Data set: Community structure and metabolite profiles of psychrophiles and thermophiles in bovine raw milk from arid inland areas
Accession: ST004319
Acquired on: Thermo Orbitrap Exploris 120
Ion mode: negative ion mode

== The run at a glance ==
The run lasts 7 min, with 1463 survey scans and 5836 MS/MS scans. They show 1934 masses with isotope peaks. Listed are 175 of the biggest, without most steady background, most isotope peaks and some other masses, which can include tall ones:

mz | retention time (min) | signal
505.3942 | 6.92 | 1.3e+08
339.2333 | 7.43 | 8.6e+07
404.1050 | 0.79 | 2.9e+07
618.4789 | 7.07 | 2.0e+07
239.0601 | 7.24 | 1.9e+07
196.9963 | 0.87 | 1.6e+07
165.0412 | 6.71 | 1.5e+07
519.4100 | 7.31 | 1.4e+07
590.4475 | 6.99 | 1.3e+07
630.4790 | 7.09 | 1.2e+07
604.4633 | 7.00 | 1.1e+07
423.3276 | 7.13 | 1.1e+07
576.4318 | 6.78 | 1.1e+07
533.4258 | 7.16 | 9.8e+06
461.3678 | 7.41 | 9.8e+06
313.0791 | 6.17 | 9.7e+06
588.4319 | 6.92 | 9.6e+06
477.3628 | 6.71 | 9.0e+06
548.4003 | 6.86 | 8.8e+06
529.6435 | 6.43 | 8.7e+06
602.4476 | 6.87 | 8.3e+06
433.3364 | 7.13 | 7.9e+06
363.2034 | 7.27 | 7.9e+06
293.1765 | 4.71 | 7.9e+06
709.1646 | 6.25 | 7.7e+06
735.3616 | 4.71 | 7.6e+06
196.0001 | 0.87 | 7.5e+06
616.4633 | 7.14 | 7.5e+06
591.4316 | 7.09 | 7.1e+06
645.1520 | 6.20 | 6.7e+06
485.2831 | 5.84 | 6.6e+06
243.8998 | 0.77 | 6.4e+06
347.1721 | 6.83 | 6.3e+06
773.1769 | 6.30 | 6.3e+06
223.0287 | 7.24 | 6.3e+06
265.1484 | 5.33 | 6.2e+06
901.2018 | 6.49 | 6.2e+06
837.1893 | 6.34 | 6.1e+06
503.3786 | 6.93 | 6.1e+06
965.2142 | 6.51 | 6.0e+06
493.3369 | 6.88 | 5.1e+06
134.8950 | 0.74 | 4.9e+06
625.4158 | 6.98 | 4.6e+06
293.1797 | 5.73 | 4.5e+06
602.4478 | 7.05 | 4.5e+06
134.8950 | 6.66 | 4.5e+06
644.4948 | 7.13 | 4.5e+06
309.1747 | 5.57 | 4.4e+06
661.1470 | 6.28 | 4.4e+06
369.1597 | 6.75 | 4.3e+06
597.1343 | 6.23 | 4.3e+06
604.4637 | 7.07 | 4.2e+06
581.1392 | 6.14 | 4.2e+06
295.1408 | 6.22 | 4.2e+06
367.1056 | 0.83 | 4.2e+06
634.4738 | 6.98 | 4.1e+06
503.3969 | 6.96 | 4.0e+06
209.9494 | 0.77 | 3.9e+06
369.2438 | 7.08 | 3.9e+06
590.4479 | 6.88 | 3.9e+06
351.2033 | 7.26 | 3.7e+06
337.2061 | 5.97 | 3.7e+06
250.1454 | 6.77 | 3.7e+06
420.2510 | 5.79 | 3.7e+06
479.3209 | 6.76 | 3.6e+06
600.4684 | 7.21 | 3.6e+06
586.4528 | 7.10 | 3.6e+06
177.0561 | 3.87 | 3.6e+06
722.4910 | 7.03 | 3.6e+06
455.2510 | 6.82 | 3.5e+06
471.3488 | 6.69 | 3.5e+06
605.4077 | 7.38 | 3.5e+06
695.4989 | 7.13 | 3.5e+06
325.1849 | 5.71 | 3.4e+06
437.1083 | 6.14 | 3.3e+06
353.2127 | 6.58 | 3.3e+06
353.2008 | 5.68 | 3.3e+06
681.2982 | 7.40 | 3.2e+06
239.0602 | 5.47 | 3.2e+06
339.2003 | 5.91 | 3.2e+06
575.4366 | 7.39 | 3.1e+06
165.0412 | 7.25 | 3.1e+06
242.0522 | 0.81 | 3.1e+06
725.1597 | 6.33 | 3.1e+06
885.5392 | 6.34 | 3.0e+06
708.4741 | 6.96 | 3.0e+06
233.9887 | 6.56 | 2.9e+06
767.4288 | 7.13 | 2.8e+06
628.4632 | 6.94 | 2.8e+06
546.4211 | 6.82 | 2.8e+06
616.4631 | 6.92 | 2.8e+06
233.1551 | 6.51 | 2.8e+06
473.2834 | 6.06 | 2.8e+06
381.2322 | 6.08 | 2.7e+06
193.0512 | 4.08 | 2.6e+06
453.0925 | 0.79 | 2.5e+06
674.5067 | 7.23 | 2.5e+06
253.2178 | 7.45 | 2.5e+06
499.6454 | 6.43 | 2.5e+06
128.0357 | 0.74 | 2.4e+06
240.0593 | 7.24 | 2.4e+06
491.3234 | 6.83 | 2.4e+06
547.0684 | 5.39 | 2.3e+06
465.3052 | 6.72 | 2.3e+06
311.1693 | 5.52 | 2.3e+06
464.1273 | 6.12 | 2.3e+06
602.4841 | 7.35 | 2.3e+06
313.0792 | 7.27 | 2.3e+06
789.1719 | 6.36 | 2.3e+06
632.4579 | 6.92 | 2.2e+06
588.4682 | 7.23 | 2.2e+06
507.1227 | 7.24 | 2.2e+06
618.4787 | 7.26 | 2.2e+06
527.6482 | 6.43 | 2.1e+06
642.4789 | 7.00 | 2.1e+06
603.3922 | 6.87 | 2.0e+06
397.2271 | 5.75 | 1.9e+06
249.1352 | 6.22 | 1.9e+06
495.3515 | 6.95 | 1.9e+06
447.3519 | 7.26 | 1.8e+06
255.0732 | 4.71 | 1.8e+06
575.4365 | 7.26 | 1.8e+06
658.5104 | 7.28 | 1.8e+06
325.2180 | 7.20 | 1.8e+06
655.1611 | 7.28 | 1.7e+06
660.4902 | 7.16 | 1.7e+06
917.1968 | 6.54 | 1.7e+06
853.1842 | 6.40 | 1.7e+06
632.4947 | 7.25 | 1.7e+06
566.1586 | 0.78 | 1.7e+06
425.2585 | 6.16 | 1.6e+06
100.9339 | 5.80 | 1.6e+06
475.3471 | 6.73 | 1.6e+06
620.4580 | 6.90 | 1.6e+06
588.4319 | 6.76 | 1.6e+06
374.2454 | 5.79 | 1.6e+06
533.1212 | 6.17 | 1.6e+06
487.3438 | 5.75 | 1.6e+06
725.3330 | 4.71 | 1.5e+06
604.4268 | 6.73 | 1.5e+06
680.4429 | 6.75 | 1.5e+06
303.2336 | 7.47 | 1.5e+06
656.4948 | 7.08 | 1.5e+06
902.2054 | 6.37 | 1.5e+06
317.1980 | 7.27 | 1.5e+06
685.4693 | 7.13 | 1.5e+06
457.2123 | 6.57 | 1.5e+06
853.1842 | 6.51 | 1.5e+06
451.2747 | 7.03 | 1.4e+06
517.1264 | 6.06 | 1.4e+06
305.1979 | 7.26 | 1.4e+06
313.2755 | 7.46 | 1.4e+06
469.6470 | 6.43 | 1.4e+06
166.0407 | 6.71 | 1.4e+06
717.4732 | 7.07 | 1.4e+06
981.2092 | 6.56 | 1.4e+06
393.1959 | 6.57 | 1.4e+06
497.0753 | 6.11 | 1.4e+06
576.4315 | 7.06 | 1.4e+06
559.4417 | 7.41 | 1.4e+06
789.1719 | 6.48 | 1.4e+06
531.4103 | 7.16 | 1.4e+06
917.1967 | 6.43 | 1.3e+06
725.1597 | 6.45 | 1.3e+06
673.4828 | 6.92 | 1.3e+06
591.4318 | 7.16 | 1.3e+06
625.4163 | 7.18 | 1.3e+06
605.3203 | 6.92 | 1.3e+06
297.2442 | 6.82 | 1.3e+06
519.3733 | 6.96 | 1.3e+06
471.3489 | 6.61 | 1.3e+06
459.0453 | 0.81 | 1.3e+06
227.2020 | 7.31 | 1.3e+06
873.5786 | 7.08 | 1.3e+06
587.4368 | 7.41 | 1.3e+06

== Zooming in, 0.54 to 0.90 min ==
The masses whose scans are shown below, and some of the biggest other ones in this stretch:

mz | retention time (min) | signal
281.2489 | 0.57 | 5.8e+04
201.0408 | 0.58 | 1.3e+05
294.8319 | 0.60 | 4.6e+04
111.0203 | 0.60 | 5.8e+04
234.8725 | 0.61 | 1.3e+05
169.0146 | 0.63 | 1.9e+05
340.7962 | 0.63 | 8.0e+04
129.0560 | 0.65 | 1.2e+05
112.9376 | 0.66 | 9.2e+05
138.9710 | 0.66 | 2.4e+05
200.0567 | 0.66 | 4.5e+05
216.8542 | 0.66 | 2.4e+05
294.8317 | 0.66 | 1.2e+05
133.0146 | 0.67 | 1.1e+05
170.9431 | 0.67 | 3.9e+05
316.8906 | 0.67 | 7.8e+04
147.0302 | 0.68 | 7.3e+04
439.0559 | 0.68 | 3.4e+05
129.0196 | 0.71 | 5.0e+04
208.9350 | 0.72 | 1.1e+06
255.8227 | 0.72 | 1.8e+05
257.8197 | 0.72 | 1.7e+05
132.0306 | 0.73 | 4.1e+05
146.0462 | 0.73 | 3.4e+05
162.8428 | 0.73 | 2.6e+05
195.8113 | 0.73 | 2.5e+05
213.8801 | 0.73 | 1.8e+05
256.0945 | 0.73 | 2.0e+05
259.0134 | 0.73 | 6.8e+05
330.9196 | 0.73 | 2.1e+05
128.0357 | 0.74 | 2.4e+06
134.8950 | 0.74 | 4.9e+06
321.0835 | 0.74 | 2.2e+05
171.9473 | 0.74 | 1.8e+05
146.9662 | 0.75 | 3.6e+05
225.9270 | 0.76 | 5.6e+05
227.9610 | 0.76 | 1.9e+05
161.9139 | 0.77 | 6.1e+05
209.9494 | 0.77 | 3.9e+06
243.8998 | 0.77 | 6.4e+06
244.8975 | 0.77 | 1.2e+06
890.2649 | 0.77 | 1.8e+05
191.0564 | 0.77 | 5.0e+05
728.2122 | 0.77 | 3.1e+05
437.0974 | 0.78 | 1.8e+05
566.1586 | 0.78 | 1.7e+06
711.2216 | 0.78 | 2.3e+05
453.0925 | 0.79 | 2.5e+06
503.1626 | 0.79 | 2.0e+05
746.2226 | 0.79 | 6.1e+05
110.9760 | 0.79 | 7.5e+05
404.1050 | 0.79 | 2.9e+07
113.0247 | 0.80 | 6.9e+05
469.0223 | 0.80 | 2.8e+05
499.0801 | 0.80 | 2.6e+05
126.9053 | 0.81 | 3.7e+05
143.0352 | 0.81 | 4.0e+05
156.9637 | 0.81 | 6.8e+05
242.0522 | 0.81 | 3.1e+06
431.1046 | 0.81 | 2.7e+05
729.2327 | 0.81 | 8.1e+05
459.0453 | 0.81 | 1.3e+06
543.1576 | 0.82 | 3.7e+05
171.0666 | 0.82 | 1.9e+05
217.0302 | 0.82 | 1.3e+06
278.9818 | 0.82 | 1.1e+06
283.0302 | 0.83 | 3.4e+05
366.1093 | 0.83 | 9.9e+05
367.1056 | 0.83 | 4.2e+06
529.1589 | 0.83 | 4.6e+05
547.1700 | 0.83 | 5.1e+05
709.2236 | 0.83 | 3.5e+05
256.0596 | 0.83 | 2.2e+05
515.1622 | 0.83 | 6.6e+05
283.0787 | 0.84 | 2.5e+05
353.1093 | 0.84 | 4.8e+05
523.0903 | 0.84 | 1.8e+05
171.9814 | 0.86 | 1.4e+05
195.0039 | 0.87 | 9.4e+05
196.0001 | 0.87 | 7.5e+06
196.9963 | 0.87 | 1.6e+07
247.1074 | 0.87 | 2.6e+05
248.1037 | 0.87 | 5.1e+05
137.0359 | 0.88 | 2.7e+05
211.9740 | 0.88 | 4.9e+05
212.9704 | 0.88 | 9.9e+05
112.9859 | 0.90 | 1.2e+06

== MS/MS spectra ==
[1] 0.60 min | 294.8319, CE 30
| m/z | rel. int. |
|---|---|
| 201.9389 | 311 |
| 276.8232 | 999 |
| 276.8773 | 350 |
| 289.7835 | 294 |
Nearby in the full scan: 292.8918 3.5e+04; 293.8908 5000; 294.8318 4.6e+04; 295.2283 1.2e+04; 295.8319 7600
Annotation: Reads as inorganic or metal-containing ion. Estimated probability 0.65.

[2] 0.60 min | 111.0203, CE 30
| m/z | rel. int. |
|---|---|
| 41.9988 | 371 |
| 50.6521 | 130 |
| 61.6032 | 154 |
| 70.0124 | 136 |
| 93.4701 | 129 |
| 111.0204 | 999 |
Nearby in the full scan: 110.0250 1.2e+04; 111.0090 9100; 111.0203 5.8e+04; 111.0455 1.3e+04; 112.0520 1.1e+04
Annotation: Composition C4H3N2O2-; not identified further. This scan alone may not settle the call.

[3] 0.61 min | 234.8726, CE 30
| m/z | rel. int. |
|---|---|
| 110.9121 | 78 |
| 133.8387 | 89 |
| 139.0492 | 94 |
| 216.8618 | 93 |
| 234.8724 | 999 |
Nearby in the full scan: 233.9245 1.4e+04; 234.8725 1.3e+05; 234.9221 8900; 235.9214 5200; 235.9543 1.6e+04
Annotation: Reads as inorganic or metal-containing ion. Estimated probability 0.65.

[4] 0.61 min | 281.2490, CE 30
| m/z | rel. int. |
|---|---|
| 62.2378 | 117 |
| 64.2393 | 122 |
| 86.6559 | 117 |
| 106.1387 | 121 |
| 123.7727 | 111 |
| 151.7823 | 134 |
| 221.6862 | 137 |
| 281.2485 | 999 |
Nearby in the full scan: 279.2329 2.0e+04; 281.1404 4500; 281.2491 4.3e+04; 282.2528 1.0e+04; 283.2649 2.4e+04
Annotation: Tentative composition C18H33O2-. This scan alone may not settle the call.

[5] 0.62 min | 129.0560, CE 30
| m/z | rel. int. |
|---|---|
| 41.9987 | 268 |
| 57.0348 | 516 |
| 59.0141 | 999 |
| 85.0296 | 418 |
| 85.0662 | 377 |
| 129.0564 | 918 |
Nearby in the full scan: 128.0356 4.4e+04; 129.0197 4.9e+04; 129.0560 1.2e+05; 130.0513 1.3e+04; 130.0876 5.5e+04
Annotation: Composition C6H9O3-; not identified further. Estimated probability 1.00.
Fragment ions: m/z 57.0348 C3H5O- loss of C3H4O2 | m/z 59.0141 C2H3O2- loss of C4H6O | m/z 85.0296 C4H5O2- loss of C2H4O | m/z 85.0662 C5H9O- loss of CO2 | m/z 129.0564 C6H9O3- (precursor)

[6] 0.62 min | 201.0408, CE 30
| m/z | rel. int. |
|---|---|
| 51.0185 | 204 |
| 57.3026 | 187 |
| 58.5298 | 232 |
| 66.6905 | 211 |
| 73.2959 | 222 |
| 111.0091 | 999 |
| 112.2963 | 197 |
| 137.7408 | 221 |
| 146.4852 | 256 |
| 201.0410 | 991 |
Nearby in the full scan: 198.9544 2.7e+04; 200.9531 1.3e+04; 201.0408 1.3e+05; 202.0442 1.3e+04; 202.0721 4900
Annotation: Composition C8H9O6-; not identified further. This scan alone may not settle the call.

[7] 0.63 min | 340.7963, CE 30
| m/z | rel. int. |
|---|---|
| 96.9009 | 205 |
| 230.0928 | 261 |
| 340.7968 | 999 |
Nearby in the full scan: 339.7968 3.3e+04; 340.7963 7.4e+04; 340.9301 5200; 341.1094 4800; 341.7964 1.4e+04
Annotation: Reads as inorganic or metal-containing ion. This scan alone may not settle the call. Estimated probability 0.78.

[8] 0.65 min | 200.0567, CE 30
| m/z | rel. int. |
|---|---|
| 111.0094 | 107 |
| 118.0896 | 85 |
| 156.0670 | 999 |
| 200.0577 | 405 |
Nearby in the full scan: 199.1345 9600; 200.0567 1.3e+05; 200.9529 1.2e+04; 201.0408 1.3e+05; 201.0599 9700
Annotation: Likely formula C8H11NO5 ([M-H]-, ion C8H10NO5-). Estimated probability 0.87. Likely class: Carboxylic acids and derivatives.
Fragment ions: m/z 111.0094 C5H3O3- loss of C3H7NO2 | m/z 156.0670 C7H10NO3- loss of CO2 | m/z 200.0577 C8H10NO5- (precursor)
Candidates for C8H11NO5 [M-H]-, with the chance of each: 4-hydroxy-2-azabicyclo[3.1.1]heptane-2,3-dicarboxylic acid, O=C(O)C1C(O)C2CC(C2)N1C(=O)O, p=0.09 | 5-hydroxy-2-azabicyclo[2.2.1]heptane-2,3-dicarboxylic acid, O=C(O)C1C2CC(CC2O)N1C(=O)O, p=0.04 | not listed, p=0.87

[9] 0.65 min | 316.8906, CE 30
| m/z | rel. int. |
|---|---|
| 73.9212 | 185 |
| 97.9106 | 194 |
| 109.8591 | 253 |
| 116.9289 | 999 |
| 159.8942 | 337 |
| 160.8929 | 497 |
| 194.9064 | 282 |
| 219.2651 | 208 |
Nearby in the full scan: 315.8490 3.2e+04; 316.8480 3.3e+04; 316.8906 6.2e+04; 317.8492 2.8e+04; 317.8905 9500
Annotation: Reads as inorganic or metal-containing ion. Estimated probability 0.80.

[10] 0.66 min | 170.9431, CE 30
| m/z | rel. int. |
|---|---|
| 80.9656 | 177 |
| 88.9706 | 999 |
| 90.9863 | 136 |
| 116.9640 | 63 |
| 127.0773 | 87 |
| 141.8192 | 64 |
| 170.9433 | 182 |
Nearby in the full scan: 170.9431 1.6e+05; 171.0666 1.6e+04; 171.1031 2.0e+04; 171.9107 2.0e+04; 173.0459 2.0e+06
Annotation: Likely formula C2H4O5S2 ([M-H]-, ion C2H3O5S2-). Estimated probability 0.99.
Fragment ions: m/z 80.9656 HO3S- loss of C2H2O2S | m/z 88.9706 C2HO2S- loss of H2O3S | m/z 90.9863 C2H3O2S- loss of SO3 | m/z 170.9433 C2H3O5S2- (precursor)
Candidates for C2H4O5S2 [M-H]-, with the chance of each: 2-sulfosulfanylacetic acid, O=C(O)CSS(=O)(=O)O, p=0.14 | O=C(S)C(O)S(=O)(=O)O (in silico), p=0.13 | 2-sulfanyl-2-sulfoacetic acid, O=C(O)C(S)S(=O)(=O)O, p=0.07 | not listed, p=0.66

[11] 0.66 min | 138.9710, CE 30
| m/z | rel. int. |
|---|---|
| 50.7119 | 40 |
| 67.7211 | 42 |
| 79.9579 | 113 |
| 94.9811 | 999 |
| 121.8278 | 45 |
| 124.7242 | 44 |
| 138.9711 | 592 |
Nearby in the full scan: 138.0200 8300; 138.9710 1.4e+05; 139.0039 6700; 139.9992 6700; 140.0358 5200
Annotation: [M-H]- of C2H4O5S, probably Sulfoacetic acid, O=C(O)CS(=O)(=O)O. Estimated probability 0.79. Likely class: Organic sulfonic acids and derivatives.
Fragment ions: m/z 94.9811 CH3O3S- loss of CO2 | m/z 138.9711 C2H3O5S- (precursor)
Candidates for C2H4O5S [M-H]-, with the chance of each: Sulfoacetic acid, O=C(O)CS(=O)(=O)O, p=0.79 | not listed, p=0.21

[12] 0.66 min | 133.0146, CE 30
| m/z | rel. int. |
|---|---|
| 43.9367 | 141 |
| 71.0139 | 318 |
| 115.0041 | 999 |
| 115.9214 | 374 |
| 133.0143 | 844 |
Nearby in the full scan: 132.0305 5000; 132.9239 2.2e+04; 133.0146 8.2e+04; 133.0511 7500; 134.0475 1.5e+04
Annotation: [M-H]- of C4H6O5, probably Malic acid, O=C(O)CC(O)C(=O)O. This scan alone may not settle the call. Estimated probability 0.77.
Fragment ions: m/z 71.0139 C3H3O2- loss of CH2O3 | m/z 115.0041 C4H3O4- loss of H2O | m/z 133.0143 C4H5O5- (precursor)
Candidates for C4H6O5 [M-H]-, with the chance of each: Malic acid, O=C(O)CC(O)C(=O)O, p=0.77 | 2,3-dihydroxy-4-oxobutanoic acid, O=CC(O)C(O)C(=O)O, p=0.03 | not listed, p=0.20

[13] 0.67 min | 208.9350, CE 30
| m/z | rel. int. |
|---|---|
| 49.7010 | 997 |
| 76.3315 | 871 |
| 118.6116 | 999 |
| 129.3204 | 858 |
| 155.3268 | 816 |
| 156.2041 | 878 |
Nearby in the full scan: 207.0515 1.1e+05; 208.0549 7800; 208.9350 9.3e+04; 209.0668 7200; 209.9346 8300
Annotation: Tentative composition C5H3Cl2N2OS-. This scan alone may not settle the call. Some main peaks are unassigned, so the spectrum may be mixed.

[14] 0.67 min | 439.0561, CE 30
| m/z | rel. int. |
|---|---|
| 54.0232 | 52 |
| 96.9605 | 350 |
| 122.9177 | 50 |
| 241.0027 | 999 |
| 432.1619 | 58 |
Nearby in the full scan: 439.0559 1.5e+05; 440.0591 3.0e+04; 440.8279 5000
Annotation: Likely formula C15H20O13S ([M-H]-, ion C15H19O13S-). Estimated probability 0.78.
Fragment ions: m/z 96.9605 HO4S- | m/z 241.0027 C6H9O8S- loss of C9H10O5

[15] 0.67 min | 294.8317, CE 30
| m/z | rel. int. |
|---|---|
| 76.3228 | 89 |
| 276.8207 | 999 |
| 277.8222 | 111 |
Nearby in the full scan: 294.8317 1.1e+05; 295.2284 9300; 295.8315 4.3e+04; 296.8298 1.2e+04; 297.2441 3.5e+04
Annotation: Reads as inorganic or metal-containing ion. This scan alone may not settle the call. Estimated probability 0.78.

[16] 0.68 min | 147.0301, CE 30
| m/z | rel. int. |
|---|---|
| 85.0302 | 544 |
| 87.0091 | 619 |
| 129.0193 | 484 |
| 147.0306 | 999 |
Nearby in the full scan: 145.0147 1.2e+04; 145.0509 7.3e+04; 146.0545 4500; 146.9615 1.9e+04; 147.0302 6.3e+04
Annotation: Composition C5H7O5-; not identified further. Estimated probability 1.00.
Fragment ions: m/z 85.0302 C4H5O2- loss of CH2O3 | m/z 87.0091 C3H3O3- loss of C2H4O2 | m/z 129.0193 C5H5O4- loss of H2O | m/z 147.0306 C5H7O5- (precursor)

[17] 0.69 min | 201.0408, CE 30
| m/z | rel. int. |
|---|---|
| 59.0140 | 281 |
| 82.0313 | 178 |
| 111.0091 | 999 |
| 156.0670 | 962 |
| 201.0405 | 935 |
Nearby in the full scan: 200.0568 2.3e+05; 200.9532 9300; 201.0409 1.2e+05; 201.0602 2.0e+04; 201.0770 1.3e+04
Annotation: Composition C8H9O6-; not identified further. Estimated probability 0.97.
Fragment ions: m/z 59.0140 C2H3O2- loss of C6H6O4 | m/z 111.0091 C5H3O3- loss of C3H6O3 | m/z 201.0405 C8H9O6- (precursor)
Candidates for C8H10O6 [M-H]-, with the chance of each: 2-(1,2-dihydroxypropyl)-1,3-dioxepine-4,7-dione, CC(O)C(O)C1OC(=O)C=CC(=O)O1, p=0.28 | CC(=O)OC1C=COC(C(=O)O)C1O, p=0.08 | 2-[2-(2-ethoxy-2-oxoethyl)-3-oxooxiran-2-yl]acetic acid, CCOC(=O)CC1(CC(=O)O)OC1=O, p=0.07 | not listed, p=0.57

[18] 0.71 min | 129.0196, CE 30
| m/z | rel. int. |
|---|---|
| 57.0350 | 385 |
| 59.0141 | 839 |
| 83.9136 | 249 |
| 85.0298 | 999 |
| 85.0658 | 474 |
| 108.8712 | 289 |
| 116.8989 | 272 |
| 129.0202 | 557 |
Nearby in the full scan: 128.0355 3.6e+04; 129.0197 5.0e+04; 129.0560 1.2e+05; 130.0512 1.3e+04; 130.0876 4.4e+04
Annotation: Likely formula C5H6O4 ([M-H]-, ion C5H5O4-). Estimated probability 0.95.
Fragment ions: m/z 57.0350 C3H5O- loss of C2O3 | m/z 59.0141 C2H3O2- loss of C3H2O2 | m/z 85.0298 C4H5O2- loss of CO2 | m/z 129.0202 C5H5O4- (precursor)
Candidates for C5H6O4 [M-H]-, with the chance of each: Itaconic acid, C=C(CC(=O)O)C(=O)O, p=0.19 | Acetylpyruvic acid, CC(=O)CC(=O)C(=O)O, p=0.09 | 3-hydroxy-3-methyloxolane-2,5-dione, CC1(O)CC(=O)OC1=O, p=0.04 | O=C1CCC(C(=O)O)O1, p=0.04 | not listed, p=0.64

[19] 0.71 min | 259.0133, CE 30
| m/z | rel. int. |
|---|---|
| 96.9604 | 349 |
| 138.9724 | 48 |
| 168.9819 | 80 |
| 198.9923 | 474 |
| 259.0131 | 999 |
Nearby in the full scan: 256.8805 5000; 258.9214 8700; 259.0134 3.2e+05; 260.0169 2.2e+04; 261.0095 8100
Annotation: Composition C6H11O9S-; not identified further. Estimated probability 1.00. Likely class: Organooxygen compounds.
Fragment ions: m/z 96.9604 HO4S- loss of C6H10O5 | m/z 168.9819 C3H5O6S- loss of C3H6O3 | m/z 198.9923 C4H7O7S- loss of C2H4O2 | m/z 259.0131 C6H11O9S- (precursor)

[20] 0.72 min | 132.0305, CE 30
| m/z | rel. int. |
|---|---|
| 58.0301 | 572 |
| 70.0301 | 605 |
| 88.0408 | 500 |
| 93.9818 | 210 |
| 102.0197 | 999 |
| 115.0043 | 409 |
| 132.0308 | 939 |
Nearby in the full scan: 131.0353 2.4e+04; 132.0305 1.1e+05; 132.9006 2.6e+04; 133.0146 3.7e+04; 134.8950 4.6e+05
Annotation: Likely formula C4H7NO4 ([M-H]-, ion C4H6NO4-). Estimated probability 0.96. Likely class: Carboxylic acids and derivatives.
Fragment ions: m/z 58.0301 C2H4NO- loss of C2H2O3 | m/z 70.0301 C3H4NO- loss of CH2O3 | m/z 88.0408 C3H6NO2- loss of CO2 | m/z 102.0197 C3H4NO3- loss of CH2O | m/z 115.0043 C4H3O4- loss of NH3 | m/z 132.0308 C4H6NO4- (precursor)
Candidates for C4H7NO4 [M-H]-, with the chance of each: 3-amino-4-hydroxy-2-oxobutanoic acid, NC(CO)C(=O)C(=O)O, p=0.06 | 2-amino-2-formyl-3-hydroxypropanoic acid, NC(C=O)(CO)C(=O)O, p=0.05 | 2-formamido-3-hydroxypropanoic acid, O=CNC(CO)C(=O)O (in silico), p=0.03 | not listed, p=0.86

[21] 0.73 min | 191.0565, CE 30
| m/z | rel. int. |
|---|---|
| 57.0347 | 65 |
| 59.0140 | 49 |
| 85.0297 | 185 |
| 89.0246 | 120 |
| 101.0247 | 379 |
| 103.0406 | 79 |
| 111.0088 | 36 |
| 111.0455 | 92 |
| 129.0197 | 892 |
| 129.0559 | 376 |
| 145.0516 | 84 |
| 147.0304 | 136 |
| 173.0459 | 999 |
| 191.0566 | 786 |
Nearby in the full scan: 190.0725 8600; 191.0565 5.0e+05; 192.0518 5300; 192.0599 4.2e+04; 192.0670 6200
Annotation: Composition C7H11O6-; not identified further. Estimated probability 1.00.
Fragment ions: m/z 57.0347 C3H5O- loss of C4H6O5 | m/z 59.0140 C2H3O2- loss of C5H8O4 | m/z 85.0297 C4H5O2- loss of C3H6O4 | m/z 89.0246 C3H5O3- loss of C4H6O3 | m/z 101.0247 C4H5O3- loss of C3H6O3 | m/z 103.0406 C4H7O3- loss of C3H4O3 | m/z 111.0455 C6H7O2- loss of CH4O4 | m/z 129.0197 C5H5O4- loss of C2H6O2 | m/z 129.0559 C6H9O3- loss of CH2O3 | m/z 145.0516 C6H9O4- loss of CH2O2 | m/z 147.0304 C5H7O5- loss of C2H4O | m/z 173.0459 C7H9O5- loss of H2O | m/z 191.0566 C7H11O6- (precursor)

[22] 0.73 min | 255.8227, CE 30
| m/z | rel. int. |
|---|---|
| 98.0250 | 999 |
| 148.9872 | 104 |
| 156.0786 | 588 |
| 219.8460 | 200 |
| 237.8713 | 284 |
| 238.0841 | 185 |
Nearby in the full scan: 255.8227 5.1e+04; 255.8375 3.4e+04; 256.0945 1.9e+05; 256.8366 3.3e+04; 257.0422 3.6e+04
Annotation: No formula scored well. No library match. The spectrum may be mixed.

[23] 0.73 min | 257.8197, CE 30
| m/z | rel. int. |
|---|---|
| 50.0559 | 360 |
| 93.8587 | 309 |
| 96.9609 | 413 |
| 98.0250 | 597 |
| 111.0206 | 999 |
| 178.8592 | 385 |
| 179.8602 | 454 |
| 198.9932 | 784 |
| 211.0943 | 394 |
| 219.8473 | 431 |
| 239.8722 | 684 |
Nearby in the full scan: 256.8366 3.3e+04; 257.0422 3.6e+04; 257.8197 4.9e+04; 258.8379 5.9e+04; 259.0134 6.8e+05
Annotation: Reads as inorganic or metal-containing ion. This scan alone may not settle the call. Estimated probability 0.78. The spectrum may be mixed.

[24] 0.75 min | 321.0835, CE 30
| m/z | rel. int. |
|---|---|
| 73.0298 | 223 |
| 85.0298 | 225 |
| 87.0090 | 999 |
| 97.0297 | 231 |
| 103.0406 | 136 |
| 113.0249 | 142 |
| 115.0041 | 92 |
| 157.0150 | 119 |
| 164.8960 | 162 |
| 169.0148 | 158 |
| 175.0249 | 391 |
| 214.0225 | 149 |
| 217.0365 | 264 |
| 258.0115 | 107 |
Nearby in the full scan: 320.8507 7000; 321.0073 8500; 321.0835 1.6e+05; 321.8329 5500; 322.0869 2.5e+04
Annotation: Likely formula C12H18O10 ([M-H]-, ion C12H17O10-). Estimated probability 0.96.
Fragment ions: m/z 73.0298 C3H5O2- | m/z 85.0298 C4H5O2- | m/z 87.0090 C3H3O3- | m/z 97.0297 C5H5O2- | m/z 103.0406 C4H7O3- | m/z 113.0249 C5H5O3- | m/z 115.0041 C4H3O4- | m/z 157.0150 C6H5O5- loss of C6H12O5 | m/z 169.0148 C7H5O5- loss of C5H12O5 | m/z 175.0249 C6H7O6- loss of C6H10O4 | m/z 217.0365 C8H9O7- loss of C4H8O3
Candidates for C12H18O10 [M-H]-, with the chance of each: Lepidimoic acid, CC1OC(O)C(OC2OC(C(=O)O)=CC(O)C2O)C(O)C1O, p=0.18 | CC(O)C(O)C(O)C(C=O)OC1OC(C(=O)O)=CC(O)C1O, p=0.06 | CC(O)C1OC(O)C(OC2OC(C(=O)O)=CC(O)C2O)C1O, p=0.06 | O=C1OC(C(O)CO)C(O)=C1OC1OC(CO)C(O)CC1O, p=0.03 | not listed, p=0.67

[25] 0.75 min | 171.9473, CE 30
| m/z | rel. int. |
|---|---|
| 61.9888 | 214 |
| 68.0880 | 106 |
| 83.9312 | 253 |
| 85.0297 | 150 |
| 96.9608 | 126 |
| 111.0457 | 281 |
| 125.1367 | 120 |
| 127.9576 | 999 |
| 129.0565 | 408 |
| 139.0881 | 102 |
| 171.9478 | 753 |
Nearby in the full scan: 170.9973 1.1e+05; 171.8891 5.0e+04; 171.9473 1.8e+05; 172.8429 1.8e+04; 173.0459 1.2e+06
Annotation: Mass differences fit CO2 to 127.9576. No formula scored well. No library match.

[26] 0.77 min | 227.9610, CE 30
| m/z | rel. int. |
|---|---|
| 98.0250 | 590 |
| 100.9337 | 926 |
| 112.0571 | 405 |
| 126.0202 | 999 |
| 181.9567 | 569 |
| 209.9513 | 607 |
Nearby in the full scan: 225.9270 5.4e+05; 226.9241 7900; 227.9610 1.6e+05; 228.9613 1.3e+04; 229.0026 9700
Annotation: Reads as iron adduct ion (FeC6H6NO5-). Estimated probability 0.82.

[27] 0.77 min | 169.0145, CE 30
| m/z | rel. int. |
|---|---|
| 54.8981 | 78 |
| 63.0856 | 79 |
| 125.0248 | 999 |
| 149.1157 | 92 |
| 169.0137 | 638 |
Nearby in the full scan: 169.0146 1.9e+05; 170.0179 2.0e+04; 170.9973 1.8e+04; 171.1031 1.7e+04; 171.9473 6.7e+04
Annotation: Likely formula C7H6O5 ([M-H]-, ion C7H5O5-). Estimated probability 0.98.
Fragment ions: m/z 125.0248 C6H5O3- loss of CO2 | m/z 169.0137 C7H5O5- (precursor)

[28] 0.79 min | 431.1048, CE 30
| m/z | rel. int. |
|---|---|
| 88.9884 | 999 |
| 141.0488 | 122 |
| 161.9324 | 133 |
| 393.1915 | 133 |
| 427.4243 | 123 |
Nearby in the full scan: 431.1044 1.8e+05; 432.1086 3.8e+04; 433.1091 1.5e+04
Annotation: Tentative composition C14H23O15-. Estimated probability 0.60.
Fragment ions: m/z 88.9884 C2HO4-

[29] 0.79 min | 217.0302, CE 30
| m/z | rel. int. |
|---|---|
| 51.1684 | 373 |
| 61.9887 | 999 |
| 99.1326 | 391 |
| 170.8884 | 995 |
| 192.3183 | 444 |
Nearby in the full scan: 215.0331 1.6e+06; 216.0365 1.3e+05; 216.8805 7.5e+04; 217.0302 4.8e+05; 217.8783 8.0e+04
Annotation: Tentative composition C5H12O7P-. What was isolated is the M+2 isotope of that ion.

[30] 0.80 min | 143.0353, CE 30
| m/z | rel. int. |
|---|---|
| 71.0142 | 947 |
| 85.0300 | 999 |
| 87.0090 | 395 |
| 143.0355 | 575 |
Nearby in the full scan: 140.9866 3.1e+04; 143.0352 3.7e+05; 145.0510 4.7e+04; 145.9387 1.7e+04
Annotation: Composition C6H7O4-; not identified further. Estimated probability 1.00.
Fragment ions: m/z 71.0142 C3H3O2- loss of C3H4O2 | m/z 85.0300 C4H5O2- loss of C2H2O2 | m/z 87.0090 C3H3O3- loss of C3H4O | m/z 143.0355 C6H7O4- (precursor)

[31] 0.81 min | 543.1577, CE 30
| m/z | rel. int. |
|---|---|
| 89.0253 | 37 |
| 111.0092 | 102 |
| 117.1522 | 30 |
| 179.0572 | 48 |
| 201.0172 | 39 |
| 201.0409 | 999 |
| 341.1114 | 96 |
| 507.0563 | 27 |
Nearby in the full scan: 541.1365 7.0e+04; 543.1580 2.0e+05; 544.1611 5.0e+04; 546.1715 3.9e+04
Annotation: Tentative composition C20H31O17-. Estimated probability 0.83.
Fragment ions: m/z 111.0092 C5H3O3- | m/z 179.0572 C6H11O6- | m/z 201.0409 C8H9O6- | m/z 341.1114 C12H21O11-

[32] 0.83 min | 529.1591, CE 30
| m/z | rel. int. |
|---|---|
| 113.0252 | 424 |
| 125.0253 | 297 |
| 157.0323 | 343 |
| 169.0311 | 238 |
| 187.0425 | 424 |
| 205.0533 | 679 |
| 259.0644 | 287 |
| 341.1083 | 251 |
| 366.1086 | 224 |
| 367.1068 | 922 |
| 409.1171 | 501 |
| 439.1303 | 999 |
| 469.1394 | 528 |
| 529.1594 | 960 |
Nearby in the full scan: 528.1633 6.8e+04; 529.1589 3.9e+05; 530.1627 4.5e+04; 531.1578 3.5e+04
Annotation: Mass differences fit C2H4O2 to 469.1394, C6H10O5 to 367.1068, C12H20O10 to 205.0533. No formula scored well. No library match.

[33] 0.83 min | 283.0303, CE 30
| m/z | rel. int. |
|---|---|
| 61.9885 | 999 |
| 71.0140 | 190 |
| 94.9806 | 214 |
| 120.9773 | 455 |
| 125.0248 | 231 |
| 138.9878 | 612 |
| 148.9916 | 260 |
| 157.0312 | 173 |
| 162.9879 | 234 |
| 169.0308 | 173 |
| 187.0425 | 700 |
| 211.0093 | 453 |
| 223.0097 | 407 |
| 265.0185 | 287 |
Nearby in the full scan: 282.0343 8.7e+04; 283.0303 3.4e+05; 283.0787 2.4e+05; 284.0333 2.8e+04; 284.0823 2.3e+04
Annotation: Mass differences fit C2H4O2 to 223.0097, C6H10O5 to 120.9773. No formula scored well. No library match.

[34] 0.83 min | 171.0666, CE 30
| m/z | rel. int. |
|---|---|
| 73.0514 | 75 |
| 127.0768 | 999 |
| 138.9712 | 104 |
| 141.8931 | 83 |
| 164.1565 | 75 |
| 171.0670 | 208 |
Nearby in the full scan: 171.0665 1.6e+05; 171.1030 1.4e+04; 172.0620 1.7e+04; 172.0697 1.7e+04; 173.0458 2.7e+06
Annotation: Likely formula C8H12O4 ([M-H]-, ion C8H11O4-). Estimated probability 0.94.
Fragment ions: m/z 127.0768 C7H11O2- loss of CO2 | m/z 171.0670 C8H11O4- (precursor)
Candidates for C8H12O4 [M-H]-, with the chance of each: 1,4-Cyclohexanedicarboxylic acid, O=C(O)C1CCC(C(=O)O)CC1, p=0.34 | not listed, p=0.66

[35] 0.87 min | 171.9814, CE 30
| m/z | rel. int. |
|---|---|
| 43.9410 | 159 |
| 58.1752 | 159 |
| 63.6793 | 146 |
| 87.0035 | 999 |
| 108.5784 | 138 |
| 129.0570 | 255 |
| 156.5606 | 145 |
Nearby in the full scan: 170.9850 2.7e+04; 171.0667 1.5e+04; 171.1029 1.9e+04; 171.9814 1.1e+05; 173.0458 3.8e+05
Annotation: Tentative composition C6H3ClNO3-. Some main peaks are unassigned, so the spectrum may be mixed.

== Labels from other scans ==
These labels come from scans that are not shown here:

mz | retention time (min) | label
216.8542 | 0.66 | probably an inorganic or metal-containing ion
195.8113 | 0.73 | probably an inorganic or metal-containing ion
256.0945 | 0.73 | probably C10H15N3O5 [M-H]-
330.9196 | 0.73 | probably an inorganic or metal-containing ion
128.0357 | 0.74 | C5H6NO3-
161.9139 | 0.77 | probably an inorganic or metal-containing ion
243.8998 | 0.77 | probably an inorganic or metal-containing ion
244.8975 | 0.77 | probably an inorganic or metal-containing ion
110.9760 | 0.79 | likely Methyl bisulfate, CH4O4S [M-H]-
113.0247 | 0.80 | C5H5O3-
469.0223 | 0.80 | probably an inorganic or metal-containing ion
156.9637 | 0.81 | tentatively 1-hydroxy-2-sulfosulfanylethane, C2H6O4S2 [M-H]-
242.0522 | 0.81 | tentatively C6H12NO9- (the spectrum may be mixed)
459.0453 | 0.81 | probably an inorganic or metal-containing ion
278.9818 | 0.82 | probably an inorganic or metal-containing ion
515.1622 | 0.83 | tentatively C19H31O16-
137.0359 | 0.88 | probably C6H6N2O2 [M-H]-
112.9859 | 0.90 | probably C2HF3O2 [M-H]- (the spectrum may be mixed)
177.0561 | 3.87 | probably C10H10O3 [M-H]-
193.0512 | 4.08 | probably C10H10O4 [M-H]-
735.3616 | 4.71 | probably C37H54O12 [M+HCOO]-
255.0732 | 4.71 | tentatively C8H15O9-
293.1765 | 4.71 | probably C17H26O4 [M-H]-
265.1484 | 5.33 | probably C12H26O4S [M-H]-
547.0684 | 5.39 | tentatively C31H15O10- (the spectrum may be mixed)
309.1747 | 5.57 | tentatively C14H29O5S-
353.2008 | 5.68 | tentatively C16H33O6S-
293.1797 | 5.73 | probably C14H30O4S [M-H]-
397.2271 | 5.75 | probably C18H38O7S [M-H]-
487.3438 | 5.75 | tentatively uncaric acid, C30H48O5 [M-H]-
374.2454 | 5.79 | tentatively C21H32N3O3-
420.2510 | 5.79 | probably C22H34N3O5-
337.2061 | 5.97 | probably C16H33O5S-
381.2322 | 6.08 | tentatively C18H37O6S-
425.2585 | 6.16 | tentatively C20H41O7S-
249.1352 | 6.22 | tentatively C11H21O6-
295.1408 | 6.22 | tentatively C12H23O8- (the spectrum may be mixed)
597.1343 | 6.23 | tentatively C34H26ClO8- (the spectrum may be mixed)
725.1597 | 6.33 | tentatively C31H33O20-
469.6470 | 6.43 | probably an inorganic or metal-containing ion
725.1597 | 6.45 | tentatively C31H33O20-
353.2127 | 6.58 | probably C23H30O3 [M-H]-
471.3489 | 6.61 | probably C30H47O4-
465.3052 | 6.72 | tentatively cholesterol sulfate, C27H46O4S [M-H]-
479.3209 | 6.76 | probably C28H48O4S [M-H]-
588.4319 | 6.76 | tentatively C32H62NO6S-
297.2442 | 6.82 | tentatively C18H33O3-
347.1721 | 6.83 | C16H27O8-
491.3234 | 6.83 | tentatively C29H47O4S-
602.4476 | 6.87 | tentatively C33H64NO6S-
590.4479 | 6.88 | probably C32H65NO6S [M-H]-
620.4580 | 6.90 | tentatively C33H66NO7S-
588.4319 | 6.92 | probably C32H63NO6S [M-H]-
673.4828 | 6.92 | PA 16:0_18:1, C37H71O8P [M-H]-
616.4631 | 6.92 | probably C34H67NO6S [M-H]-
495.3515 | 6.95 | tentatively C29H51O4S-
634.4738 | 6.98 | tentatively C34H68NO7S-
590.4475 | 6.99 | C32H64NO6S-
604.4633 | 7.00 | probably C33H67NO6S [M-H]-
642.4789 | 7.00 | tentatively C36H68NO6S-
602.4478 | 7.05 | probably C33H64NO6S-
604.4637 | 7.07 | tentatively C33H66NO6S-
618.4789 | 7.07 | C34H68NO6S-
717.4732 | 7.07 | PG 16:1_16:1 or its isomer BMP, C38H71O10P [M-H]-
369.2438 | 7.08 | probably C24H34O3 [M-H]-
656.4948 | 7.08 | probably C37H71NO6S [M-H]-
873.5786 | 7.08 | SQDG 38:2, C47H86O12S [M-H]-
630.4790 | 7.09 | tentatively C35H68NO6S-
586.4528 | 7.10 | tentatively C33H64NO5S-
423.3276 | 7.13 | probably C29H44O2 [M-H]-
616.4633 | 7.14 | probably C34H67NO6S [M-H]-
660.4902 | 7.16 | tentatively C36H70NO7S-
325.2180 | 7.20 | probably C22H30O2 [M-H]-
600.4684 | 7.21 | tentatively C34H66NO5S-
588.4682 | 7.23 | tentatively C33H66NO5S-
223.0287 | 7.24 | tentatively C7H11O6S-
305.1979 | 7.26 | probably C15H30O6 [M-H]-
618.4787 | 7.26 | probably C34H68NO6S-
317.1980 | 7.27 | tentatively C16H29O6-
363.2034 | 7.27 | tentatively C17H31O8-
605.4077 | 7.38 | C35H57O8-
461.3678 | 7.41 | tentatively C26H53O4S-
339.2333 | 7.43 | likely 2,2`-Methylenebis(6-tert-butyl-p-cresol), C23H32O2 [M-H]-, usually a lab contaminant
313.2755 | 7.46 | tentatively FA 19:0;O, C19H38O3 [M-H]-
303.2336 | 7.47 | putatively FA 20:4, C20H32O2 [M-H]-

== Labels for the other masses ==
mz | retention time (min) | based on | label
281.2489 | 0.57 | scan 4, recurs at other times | tentatively C18H33O2- (perhaps background, or a peak's tail)
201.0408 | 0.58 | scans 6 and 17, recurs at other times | probably C8H9O6- (perhaps background, or a peak's tail)
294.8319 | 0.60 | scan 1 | probably an inorganic or metal-containing ion
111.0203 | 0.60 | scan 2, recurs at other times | probably C4H3N2O2- (perhaps background, or a peak's tail)
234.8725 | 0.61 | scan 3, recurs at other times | probably an inorganic or metal-containing ion (perhaps background, or a peak's tail)
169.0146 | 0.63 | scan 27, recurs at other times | probably C7H6O5 [M-H]- (perhaps background, or a peak's tail)
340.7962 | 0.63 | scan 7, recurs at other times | probably an inorganic or metal-containing ion (perhaps background, or a peak's tail)
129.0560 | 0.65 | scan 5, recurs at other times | C6H9O3- (perhaps background, or a peak's tail)
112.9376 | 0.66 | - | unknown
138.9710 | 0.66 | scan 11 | likely Sulfoacetic acid, C2H4O5S [M-H]-
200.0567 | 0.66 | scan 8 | probably C8H11NO5 [M-H]-
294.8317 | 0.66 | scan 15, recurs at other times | probably an inorganic or metal-containing ion (perhaps background, or a peak's tail)
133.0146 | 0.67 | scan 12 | likely Malic acid, C4H6O5 [M-H]-
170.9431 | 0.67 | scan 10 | probably C2H4O5S2 [M-H]-
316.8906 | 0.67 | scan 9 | probably an inorganic or metal-containing ion
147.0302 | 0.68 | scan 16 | C5H7O5-
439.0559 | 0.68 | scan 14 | probably C15H20O13S [M-H]-
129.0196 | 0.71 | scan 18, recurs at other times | probably C5H6O4 [M-H]- (perhaps background, or a peak's tail)
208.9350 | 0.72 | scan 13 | tentatively C5H3Cl2N2OS- (the spectrum may be mixed)
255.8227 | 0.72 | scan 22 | unknown
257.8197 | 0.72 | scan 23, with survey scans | probably an isotope peak of 255.8227
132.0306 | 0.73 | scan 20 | probably C4H7NO4 [M-H]-
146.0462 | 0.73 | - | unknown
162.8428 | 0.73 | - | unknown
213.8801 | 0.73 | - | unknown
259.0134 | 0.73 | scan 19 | C6H11O9S-
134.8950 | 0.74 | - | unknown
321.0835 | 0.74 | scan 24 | probably C12H18O10 [M-H]-
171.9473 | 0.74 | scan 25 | unknown
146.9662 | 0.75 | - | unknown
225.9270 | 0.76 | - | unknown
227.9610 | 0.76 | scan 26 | probably an iron adduct ion
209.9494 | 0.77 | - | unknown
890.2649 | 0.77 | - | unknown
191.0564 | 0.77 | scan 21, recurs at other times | C7H11O6- (perhaps background, or a peak's tail)
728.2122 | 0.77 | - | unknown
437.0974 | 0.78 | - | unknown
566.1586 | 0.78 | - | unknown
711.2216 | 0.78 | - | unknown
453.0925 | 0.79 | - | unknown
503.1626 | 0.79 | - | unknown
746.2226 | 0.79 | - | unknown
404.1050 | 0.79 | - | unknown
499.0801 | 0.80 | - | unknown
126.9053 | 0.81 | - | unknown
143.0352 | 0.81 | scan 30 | C6H7O4-
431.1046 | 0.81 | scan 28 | tentatively C14H23O15-
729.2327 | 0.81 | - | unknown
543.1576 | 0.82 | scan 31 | tentatively C20H31O17-
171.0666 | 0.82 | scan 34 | probably C8H12O4 [M-H]-
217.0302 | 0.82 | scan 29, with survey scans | probably an isotope peak of 215.0331
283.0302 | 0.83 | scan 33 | unknown
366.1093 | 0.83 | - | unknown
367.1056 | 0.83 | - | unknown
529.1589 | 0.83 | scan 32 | unknown
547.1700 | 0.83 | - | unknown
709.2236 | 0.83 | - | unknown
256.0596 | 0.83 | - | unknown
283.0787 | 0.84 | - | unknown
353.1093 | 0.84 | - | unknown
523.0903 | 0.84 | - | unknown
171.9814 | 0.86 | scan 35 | tentatively C6H3ClNO3- (the spectrum may be mixed)
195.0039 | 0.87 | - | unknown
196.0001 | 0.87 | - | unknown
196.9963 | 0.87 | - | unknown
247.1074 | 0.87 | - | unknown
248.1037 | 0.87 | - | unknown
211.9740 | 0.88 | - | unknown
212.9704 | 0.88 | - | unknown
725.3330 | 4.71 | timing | probably [M+Cl]- of the molecule that gives 735.3616 (C37H54O12)
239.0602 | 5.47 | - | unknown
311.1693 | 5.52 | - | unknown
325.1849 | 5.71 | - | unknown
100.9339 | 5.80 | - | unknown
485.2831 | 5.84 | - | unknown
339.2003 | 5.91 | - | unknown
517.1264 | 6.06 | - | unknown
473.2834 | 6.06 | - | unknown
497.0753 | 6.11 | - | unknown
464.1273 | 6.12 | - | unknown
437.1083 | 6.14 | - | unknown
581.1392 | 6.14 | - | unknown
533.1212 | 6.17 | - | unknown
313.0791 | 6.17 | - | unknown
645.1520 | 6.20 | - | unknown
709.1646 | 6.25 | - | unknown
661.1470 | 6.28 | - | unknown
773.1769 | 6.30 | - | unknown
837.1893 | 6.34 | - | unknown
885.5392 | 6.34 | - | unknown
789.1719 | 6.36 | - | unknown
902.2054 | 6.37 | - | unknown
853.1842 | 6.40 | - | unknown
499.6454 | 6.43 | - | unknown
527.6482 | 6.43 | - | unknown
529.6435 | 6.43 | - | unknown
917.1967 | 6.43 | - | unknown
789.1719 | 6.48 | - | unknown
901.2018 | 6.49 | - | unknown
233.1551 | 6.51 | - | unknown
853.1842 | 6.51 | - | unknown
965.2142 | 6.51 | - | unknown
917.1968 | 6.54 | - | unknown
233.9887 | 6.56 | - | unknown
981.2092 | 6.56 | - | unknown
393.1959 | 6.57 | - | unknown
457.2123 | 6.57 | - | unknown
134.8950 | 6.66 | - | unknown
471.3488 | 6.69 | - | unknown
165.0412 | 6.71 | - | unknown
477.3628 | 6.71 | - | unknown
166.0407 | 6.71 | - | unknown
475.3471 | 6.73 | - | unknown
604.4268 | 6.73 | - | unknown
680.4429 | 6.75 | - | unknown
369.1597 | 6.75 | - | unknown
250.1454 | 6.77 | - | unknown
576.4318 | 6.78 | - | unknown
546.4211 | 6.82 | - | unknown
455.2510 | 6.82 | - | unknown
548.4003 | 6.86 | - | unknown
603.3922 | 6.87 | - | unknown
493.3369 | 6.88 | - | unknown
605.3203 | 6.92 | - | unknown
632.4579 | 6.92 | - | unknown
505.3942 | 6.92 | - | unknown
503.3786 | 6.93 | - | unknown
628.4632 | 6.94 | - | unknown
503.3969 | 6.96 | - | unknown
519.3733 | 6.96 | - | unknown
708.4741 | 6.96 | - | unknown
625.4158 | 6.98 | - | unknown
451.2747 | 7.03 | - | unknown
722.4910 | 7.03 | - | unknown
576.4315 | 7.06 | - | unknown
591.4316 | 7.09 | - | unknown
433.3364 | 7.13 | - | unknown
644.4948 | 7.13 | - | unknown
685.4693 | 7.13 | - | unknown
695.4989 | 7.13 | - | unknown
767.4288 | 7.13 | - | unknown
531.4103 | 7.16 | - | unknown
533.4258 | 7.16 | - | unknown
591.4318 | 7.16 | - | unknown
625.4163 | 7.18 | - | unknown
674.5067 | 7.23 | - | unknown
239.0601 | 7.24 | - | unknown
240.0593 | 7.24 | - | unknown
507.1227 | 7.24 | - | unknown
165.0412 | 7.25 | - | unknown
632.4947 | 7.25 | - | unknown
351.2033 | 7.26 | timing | probably [M+HCOO]- of the molecule that gives 305.1979 (C15H30O6)
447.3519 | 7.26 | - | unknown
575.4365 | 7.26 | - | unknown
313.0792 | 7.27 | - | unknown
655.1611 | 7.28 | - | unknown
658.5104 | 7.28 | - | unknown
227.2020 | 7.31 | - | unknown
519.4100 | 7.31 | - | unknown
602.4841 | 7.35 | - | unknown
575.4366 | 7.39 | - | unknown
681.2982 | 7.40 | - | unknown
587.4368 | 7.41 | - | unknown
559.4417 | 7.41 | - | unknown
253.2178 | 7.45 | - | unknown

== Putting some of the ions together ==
- At 4.71 min, 2 masses probably come from one molecule, C37H54O12: 735.3616 [M+HCOO]- and 725.3330 [M+Cl]-.
- At 7.26 min, 2 masses probably come from one molecule, C15H30O6: 305.1979 [M-H]- and 351.2033 [M+HCOO]-.